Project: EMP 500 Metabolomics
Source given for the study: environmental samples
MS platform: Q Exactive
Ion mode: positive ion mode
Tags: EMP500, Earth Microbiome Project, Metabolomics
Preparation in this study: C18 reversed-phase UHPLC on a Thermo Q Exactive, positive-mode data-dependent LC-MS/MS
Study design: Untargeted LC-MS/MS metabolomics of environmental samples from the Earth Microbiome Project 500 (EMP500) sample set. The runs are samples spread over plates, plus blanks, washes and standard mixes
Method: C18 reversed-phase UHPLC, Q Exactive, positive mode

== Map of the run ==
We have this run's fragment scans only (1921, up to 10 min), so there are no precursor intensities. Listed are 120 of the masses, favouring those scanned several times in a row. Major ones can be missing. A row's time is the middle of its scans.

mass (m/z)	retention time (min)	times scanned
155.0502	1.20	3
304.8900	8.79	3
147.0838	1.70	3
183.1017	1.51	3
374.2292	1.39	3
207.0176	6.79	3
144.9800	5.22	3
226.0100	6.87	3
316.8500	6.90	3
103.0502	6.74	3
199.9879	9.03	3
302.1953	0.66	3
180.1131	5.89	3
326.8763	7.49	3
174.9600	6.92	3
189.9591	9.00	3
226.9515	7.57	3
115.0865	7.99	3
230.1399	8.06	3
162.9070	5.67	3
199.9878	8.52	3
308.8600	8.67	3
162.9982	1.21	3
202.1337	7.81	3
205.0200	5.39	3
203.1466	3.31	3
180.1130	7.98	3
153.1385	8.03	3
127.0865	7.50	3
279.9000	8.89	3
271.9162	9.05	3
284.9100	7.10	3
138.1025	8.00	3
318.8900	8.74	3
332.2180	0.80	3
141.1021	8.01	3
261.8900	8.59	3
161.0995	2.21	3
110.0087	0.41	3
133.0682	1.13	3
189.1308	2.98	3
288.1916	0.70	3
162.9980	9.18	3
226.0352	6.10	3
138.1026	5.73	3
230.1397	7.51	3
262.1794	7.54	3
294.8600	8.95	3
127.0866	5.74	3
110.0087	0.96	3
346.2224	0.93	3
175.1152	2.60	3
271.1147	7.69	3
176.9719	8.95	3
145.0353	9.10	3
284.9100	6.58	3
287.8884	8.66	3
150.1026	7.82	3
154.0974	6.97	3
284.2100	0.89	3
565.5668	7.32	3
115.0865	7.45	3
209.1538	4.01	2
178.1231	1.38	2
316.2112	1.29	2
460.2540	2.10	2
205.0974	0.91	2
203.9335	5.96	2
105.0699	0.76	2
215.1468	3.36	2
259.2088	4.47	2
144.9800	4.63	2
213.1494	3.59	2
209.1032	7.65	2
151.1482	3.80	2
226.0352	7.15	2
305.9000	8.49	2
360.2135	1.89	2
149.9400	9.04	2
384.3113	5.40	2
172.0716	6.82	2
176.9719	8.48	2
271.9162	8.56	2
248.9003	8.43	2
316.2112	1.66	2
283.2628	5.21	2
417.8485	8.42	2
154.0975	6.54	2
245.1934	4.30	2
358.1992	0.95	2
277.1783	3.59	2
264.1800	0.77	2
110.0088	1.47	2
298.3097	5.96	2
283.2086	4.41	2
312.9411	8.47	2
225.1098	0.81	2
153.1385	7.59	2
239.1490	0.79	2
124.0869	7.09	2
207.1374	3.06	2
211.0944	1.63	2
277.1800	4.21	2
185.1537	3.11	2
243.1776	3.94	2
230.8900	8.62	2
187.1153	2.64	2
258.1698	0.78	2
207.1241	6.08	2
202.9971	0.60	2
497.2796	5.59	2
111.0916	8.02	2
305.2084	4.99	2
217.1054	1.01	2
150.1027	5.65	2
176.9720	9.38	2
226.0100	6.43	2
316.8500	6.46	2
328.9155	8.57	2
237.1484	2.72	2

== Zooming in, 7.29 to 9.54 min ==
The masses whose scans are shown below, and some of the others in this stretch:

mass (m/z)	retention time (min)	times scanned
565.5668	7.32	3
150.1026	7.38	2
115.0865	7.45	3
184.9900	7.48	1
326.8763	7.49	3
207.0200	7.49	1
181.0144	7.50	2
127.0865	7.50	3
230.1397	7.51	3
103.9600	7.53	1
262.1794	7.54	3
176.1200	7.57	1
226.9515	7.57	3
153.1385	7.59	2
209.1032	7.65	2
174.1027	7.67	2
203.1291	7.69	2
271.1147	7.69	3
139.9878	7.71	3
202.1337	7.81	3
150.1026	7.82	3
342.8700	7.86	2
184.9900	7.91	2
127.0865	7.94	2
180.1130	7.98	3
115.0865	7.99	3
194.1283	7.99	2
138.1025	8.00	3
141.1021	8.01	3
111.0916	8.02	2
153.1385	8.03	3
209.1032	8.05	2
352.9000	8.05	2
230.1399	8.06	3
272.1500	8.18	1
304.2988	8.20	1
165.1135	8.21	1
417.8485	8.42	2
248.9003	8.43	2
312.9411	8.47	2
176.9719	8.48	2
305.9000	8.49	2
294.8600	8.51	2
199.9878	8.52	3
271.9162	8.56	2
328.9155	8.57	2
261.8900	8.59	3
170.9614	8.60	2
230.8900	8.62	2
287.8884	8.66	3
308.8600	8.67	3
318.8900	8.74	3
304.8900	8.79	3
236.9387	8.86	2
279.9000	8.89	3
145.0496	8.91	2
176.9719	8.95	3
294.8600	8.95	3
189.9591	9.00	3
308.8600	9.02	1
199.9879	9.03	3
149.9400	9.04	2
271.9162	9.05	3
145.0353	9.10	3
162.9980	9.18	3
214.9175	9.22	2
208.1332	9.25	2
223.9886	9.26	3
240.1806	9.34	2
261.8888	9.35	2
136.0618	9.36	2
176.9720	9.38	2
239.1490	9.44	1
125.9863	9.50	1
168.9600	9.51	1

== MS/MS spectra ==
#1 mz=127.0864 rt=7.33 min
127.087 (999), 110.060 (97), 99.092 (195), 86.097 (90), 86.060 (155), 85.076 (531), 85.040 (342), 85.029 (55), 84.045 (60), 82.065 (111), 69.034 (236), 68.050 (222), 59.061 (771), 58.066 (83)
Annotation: Likely formula C6H10N2O ([M+H]+, ion C6H11N2O+).
Possible structures for C6H10N2O [M+H]+ (probability):
  0.45 2,4-dimethyl-4,5-dihydro-1H-pyrimidin-6-one, CC1=NC(C)CC(=O)N1
  0.06 2-methyl-1,4,5,6-tetrahydro-1,3-diazepin-7-one, CC1=NCCCC(=O)N1
  0.49 something else
Peaks:
  58.066 C3H8N+ loss of C3H3NO
  59.061 C2H7N2+ loss of C4H4O
  68.050 C4H6N+ loss of C2H5NO
  69.034 C4H5O+ loss of C2H6N2
  82.065 C5H8N+ loss of CH3NO
  84.045 C4H6NO+ loss of C2H5N
  85.040 C3H5N2O+ loss of C3H6
  85.076 C4H9N2+ loss of C2H2O
  86.060 C4H8NO+ loss of C2H3N
  99.092 C5H11N2+ loss of CO
  110.060 C6H8NO+ loss of NH3
  127.087 precursor

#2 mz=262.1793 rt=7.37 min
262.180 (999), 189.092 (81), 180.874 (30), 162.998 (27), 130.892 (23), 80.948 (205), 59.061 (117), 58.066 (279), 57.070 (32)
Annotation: Best ion formula, uncertain: C16H24NO2+. A better scan would help confirm this.
Possible structures for C16H25NO3 [M+H-H2O]+ (probability):
  0.26 Axomadol, COc1cccc(C2(O)CC(O)CCC2CN(C)C)c1
  0.74 something else
Peaks:
  57.070 C4H9+
  58.066 C3H8N+
  189.092 C12H13O2+ loss of C4H11N
  262.180 precursor

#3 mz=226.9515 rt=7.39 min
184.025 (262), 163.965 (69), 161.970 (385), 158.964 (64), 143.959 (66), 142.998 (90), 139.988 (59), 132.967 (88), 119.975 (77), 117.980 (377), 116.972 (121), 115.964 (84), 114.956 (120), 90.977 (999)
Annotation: Reads as salt cluster ion.

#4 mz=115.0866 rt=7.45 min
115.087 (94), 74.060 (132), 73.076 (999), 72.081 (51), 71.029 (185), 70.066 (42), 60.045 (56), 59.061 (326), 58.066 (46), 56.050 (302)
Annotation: Likely formula C5H10N2O ([M+H]+, ion C5H11N2O+).
Possible structures for C5H10N2O [M+H]+ (probability):
  0.11 N-(1-aminopropylidene)acetamide, CCC(N)=NC(C)=O
  0.05 N-ethanimidoyl-N-methylacetamide, CC(=N)N(C)C(C)=O
  0.84 something else
Peaks:
  56.050 C3H6N+ loss of C2H5NO
  58.066 C3H8N+ loss of C2H3NO
  59.061 C2H7N2+ loss of C3H4O
  60.045 C2H6NO+ loss of C3H5N
  70.066 C4H8N+ loss of CH3NO
  72.081 C4H10N+ loss of HNCO
  73.076 C3H9N2+ loss of C2H2O
  74.060 C3H8NO+ loss of C2H3N
  115.087 precursor

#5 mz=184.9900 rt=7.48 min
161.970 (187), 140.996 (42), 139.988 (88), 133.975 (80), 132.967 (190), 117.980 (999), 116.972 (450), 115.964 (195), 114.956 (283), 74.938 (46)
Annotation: Reads as inorganic or metal-containing ion.

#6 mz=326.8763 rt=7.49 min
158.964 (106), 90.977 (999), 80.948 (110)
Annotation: Probably not a sample metabolite as such: salt cluster ion, C2H6O6Cl2Na4K+.

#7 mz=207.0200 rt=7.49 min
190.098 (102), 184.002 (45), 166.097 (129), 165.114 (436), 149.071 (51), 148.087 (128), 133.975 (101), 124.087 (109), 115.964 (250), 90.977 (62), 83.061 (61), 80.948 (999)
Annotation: Unassigned.

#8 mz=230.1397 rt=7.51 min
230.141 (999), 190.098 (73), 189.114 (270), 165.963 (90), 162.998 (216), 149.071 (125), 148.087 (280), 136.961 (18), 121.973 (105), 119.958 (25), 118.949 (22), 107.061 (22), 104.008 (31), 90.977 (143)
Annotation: Best ion formula, uncertain: C12H16N5+. A better scan would help confirm this.

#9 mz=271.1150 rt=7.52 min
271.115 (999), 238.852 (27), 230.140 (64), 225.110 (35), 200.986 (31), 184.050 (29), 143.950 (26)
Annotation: Reads as inorganic or metal-containing ion. A better scan would help confirm this.

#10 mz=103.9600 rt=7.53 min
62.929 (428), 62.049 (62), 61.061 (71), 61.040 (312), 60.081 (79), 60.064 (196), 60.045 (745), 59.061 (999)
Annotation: No annotation.

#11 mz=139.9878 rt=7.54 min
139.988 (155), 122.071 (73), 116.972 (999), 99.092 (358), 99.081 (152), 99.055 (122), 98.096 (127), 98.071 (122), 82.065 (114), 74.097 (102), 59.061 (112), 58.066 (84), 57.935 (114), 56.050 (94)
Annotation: Not annotated.

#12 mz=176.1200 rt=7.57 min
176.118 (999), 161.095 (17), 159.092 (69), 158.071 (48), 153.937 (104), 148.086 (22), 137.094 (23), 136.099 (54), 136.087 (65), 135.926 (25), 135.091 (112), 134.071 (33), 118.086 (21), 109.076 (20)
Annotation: The ion is C10H14N3+.
Peaks:
  109.076 C6H9N2+ loss of C4H5N
  134.071 C7H8N3+ loss of C3H6
  135.091 C8H11N2+ loss of C2H3N
  136.087 C7H10N3+ loss of C3H4
  136.099 C8H12N2+•
  137.094 C7H11N3+•
  148.086 C8H10N3+ loss of C2H4
  159.092 C10H11N2+ loss of NH3
  176.118 precursor

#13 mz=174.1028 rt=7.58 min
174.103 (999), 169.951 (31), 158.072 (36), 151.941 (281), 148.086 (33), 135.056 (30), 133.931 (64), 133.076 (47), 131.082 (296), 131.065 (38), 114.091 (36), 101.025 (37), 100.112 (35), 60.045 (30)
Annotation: Best ion formula, uncertain: C10H12N3+. Possibly formed in the source.

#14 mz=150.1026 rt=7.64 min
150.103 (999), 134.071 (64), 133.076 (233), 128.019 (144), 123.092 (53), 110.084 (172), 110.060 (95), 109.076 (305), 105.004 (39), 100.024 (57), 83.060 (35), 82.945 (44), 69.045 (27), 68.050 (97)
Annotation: The ion is C8H12N3+.
Peaks:
  68.050 C4H6N+ loss of C4H6N2
  69.045 C3H5N2+ loss of C5H7N
  83.060 C4H7N2+ loss of C4H5N
  109.076 C6H9N2+ loss of C2H3N
  123.092 C7H11N2+ loss of HCN
  133.076 C8H9N2+ loss of NH3
  134.071 C7H8N3+ loss of CH4
  150.103 precursor

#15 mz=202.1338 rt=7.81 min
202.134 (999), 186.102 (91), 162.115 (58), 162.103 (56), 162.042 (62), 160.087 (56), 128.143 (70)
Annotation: The ion is C12H16N3+.
Peaks:
  160.087 C9H10N3+ loss of C3H6
  162.103 C9H12N3+ loss of C3H4
  162.115 C10H14N2+•
  186.102 C11H12N3+ loss of CH4
  202.134 precursor

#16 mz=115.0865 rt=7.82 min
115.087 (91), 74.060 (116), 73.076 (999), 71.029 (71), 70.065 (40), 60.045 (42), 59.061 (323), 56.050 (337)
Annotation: Likely formula C5H10N2O ([M+H]+, ion C5H11N2O+).
Possible structures for C5H10N2O [M+H]+ (probability):
  0.11 N-(1-aminopropylidene)acetamide, CCC(N)=NC(C)=O
  0.05 N-ethanimidoyl-N-methylacetamide, CC(=N)N(C)C(C)=O
  0.84 something else
Peaks:
  56.050 C3H6N+ loss of C2H5NO
  59.061 C2H7N2+ loss of C3H4O
  60.045 C2H6NO+ loss of C3H5N
  70.065 C4H8N+ loss of CH3NO
  73.076 C3H9N2+ loss of C2H2O
  74.060 C3H8NO+ loss of C2H3N
  115.087 precursor

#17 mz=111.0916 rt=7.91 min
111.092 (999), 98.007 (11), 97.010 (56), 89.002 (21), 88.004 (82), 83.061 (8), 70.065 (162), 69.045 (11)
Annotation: The ion is C6H11N2+.
Peaks:
  69.045 C3H5N2+ loss of C3H6
  70.065 C4H8N+ loss of C2H3N
  83.061 C4H7N2+ loss of C2H4
  111.092 precursor

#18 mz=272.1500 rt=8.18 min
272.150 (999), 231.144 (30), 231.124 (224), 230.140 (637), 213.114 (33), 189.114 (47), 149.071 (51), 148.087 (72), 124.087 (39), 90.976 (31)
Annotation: The ion is C14H18N5O+. This ion alone may not settle the call.
Peaks:
  124.087 C6H10N3+
  148.087 C8H10N3+
  149.071 C8H9N2O+
  189.114 C10H13N4+ loss of C4H5NO
  213.114 C12H13N4+ loss of C2H5NO
  230.140 C12H16N5+ loss of C2H2O
  231.124 C12H15N4O+ loss of C2H3N
  272.150 precursor

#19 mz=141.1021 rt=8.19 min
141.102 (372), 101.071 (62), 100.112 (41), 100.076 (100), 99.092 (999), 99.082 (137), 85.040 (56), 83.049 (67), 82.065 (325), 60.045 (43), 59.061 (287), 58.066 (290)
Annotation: The ion is C7H13N2O+.
Peaks:
  58.066 C3H8N+ loss of C4H5NO
  59.061 C2H7N2+ loss of C5H6O
  60.045 C2H6NO+ loss of C5H7N
  82.065 C5H8N+ loss of C2H5NO
  83.049 C5H7O+ loss of C2H6N2
  85.040 C3H5N2O+ loss of C4H8
  99.092 C5H11N2+ loss of C2H2O
  100.076 C5H10NO+ loss of C2H3N
  101.071 C4H9N2O+ loss of C3H4
  141.102 precursor

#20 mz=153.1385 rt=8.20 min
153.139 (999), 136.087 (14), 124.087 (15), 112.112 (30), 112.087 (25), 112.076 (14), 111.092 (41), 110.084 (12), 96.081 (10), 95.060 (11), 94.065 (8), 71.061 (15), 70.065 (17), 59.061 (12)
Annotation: The ion is C9H17N2+.
Peaks:
  59.061 C2H7N2+ loss of C7H10
  70.065 C4H8N+ loss of C5H9N
  71.061 C3H7N2+ loss of C6H10
  94.065 C6H8N+ loss of C3H9N
  95.060 C5H7N2+ loss of C4H10
  96.081 C6H10N+ loss of C3H7N
  111.092 C6H11N2+ loss of C3H6
  112.112 C7H14N+ loss of C2H3N
  153.139 precursor

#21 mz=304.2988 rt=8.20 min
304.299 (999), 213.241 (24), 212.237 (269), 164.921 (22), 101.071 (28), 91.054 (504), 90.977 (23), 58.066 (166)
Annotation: [M]+ of C21H38N: Benzododecinium, CCCCCCCCCCCC[N+](C)(C)Cc1ccccc1, or an isomer much like it. Likely class: Benzene and substituted derivatives.
Possible structures for C21H38N [M]+ (probability):
  0.48 Benzododecinium, CCCCCCCCCCCC[N+](C)(C)Cc1ccccc1
  0.52 something else
Peaks:
  58.066 C3H8N+
  91.054 C7H7+
  212.237 C14H30N+ loss of C7H8
  304.299 precursor

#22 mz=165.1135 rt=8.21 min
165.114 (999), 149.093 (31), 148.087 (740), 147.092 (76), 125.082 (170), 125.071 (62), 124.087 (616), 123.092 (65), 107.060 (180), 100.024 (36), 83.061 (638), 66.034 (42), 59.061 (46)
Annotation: The ion is C8H13N4+.
Peaks:
  59.061 C2H7N2+
  66.034 C4H4N+ loss of C4H9N3
  83.061 C4H7N2+ loss of C4H6N2
  107.060 C6H7N2+ loss of C2H6N2
  123.092 C7H11N2+ loss of CH2N2
  124.087 C6H10N3+ loss of C2H3N
  125.082 C5H9N4+ loss of C3H4
  148.087 C8H10N3+ loss of NH3
  165.114 precursor

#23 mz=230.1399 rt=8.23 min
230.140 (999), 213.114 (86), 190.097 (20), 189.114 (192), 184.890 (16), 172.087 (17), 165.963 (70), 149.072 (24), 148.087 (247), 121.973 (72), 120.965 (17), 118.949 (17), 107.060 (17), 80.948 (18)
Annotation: The ion is C12H16N5+.
Peaks:
  107.060 C6H7N2+
  148.087 C8H10N3+ loss of C4H6N2
  172.087 C10H10N3+ loss of C2H6N2
  189.114 C10H13N4+ loss of C2H3N
  213.114 C12H13N4+ loss of NH3
  230.140 precursor

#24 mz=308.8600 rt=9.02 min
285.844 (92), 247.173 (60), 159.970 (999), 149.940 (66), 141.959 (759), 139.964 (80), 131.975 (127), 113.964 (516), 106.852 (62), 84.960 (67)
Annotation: Reads as inorganic or metal-containing ion.

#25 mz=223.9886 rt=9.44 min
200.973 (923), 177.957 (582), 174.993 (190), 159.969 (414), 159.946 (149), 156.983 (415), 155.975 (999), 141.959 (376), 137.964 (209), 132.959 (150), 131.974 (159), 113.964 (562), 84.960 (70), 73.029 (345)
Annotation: Reads as inorganic or metal-containing ion.

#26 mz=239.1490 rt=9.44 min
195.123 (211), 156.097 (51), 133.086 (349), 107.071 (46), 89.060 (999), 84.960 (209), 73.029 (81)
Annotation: [M+H]+ of C10H22O6, probably pentaethylene glycol, OCCOCCOCCOCCOCCO. Likely class: Organooxygen compounds.
Possible structures for C10H22O6 [M+H]+ (probability):
  0.85 pentaethylene glycol, OCCOCCOCCOCCOCCO
  0.15 something else
Peaks:
  73.029 C3H5O2+
  89.060 C4H9O2+ (piece *CCOCCO)
  107.071 C4H11O3+ (piece *OCCOCCO)
  133.086 C6H13O3+ (piece *CCOCCOCCO)
  195.123 C8H19O5+ loss of C2H4O

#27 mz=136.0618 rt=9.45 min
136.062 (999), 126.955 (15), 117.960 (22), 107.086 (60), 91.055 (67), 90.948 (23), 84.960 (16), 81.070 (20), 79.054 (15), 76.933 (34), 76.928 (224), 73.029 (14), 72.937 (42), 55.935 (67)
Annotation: The ion is C5H6N5+. A better scan would help confirm this.

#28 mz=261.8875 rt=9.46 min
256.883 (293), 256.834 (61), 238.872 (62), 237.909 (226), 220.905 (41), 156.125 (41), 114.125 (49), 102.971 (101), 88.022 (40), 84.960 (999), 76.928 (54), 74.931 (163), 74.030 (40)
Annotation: Reads as inorganic or metal-containing ion.

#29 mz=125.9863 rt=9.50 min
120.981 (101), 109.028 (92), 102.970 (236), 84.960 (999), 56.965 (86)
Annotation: Probably not a sample metabolite as such: calcium adduct ion, CaC3H4NO2+.

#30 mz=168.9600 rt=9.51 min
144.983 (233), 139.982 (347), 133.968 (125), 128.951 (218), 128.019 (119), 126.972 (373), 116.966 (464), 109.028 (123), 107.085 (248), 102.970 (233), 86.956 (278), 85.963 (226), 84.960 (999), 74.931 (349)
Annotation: Reads as inorganic or metal-containing ion.

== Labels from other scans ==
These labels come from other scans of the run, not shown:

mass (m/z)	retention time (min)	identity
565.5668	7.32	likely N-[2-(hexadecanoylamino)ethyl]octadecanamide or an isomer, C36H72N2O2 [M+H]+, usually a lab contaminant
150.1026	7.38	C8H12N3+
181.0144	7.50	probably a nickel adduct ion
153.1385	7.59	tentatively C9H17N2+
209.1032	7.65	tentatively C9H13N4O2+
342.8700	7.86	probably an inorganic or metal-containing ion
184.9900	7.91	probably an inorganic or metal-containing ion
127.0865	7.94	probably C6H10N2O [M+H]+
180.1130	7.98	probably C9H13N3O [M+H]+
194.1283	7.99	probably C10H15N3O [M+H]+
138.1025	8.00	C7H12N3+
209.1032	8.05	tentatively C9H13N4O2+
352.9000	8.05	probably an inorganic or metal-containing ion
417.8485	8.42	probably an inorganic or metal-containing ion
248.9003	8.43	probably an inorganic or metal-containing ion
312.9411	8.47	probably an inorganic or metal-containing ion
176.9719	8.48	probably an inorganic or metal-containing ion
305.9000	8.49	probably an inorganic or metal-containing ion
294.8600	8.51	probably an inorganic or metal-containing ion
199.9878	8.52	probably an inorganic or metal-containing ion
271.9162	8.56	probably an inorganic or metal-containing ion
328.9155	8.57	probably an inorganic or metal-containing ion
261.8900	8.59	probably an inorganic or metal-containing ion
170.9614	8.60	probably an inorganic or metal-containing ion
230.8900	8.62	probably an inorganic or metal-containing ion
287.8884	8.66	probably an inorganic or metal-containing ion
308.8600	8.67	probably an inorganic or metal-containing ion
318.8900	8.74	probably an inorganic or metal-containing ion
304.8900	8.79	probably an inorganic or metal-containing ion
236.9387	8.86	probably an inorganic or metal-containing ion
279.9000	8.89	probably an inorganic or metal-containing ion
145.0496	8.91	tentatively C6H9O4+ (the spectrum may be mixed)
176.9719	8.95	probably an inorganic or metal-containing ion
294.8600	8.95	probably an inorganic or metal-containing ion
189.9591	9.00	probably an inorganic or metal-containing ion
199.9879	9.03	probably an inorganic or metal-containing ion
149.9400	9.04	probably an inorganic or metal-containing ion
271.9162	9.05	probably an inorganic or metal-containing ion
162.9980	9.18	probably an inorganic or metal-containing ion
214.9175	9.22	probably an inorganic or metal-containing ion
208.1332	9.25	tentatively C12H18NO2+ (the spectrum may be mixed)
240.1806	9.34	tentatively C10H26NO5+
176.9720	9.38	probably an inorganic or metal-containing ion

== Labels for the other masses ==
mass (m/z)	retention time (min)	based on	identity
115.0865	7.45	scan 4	probably C5H10N2O [M+H]+
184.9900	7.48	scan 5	probably an inorganic or metal-containing ion
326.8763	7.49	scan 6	probably a salt cluster ion
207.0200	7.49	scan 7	no label
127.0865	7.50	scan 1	probably C6H10N2O [M+H]+
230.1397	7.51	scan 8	tentatively C12H16N5+
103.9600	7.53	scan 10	no label
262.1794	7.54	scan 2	tentatively C16H24NO2+
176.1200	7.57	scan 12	C10H14N3+
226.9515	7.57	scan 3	probably a salt cluster ion
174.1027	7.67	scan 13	tentatively C10H12N3+
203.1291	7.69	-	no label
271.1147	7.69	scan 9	probably an inorganic or metal-containing ion
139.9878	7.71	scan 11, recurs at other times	no label (perhaps background, or a peak's tail)
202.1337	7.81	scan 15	C12H16N3+
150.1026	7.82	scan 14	C8H12N3+
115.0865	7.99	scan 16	probably C5H10N2O [M+H]+
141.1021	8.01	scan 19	C7H13N2O+
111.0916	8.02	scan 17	C6H11N2+
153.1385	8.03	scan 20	C9H17N2+
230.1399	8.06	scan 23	C12H16N5+
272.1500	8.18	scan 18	probably C14H18N5O+
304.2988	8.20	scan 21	Benzododecinium or an isomer, C21H38N [M]+, usually a lab contaminant
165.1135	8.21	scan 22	C8H13N4+
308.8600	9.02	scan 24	probably an inorganic or metal-containing ion
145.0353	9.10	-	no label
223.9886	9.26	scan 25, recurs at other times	probably an inorganic or metal-containing ion (perhaps background, or a peak's tail)
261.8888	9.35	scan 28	probably an inorganic or metal-containing ion
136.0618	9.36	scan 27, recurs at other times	probably C5H6N5+ (perhaps background, or a peak's tail)
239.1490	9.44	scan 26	likely pentaethylene glycol, C10H22O6 [M+H]+, usually a lab contaminant
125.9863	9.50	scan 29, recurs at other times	probably a calcium adduct ion (perhaps background, or a peak's tail)
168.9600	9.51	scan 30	probably an inorganic or metal-containing ion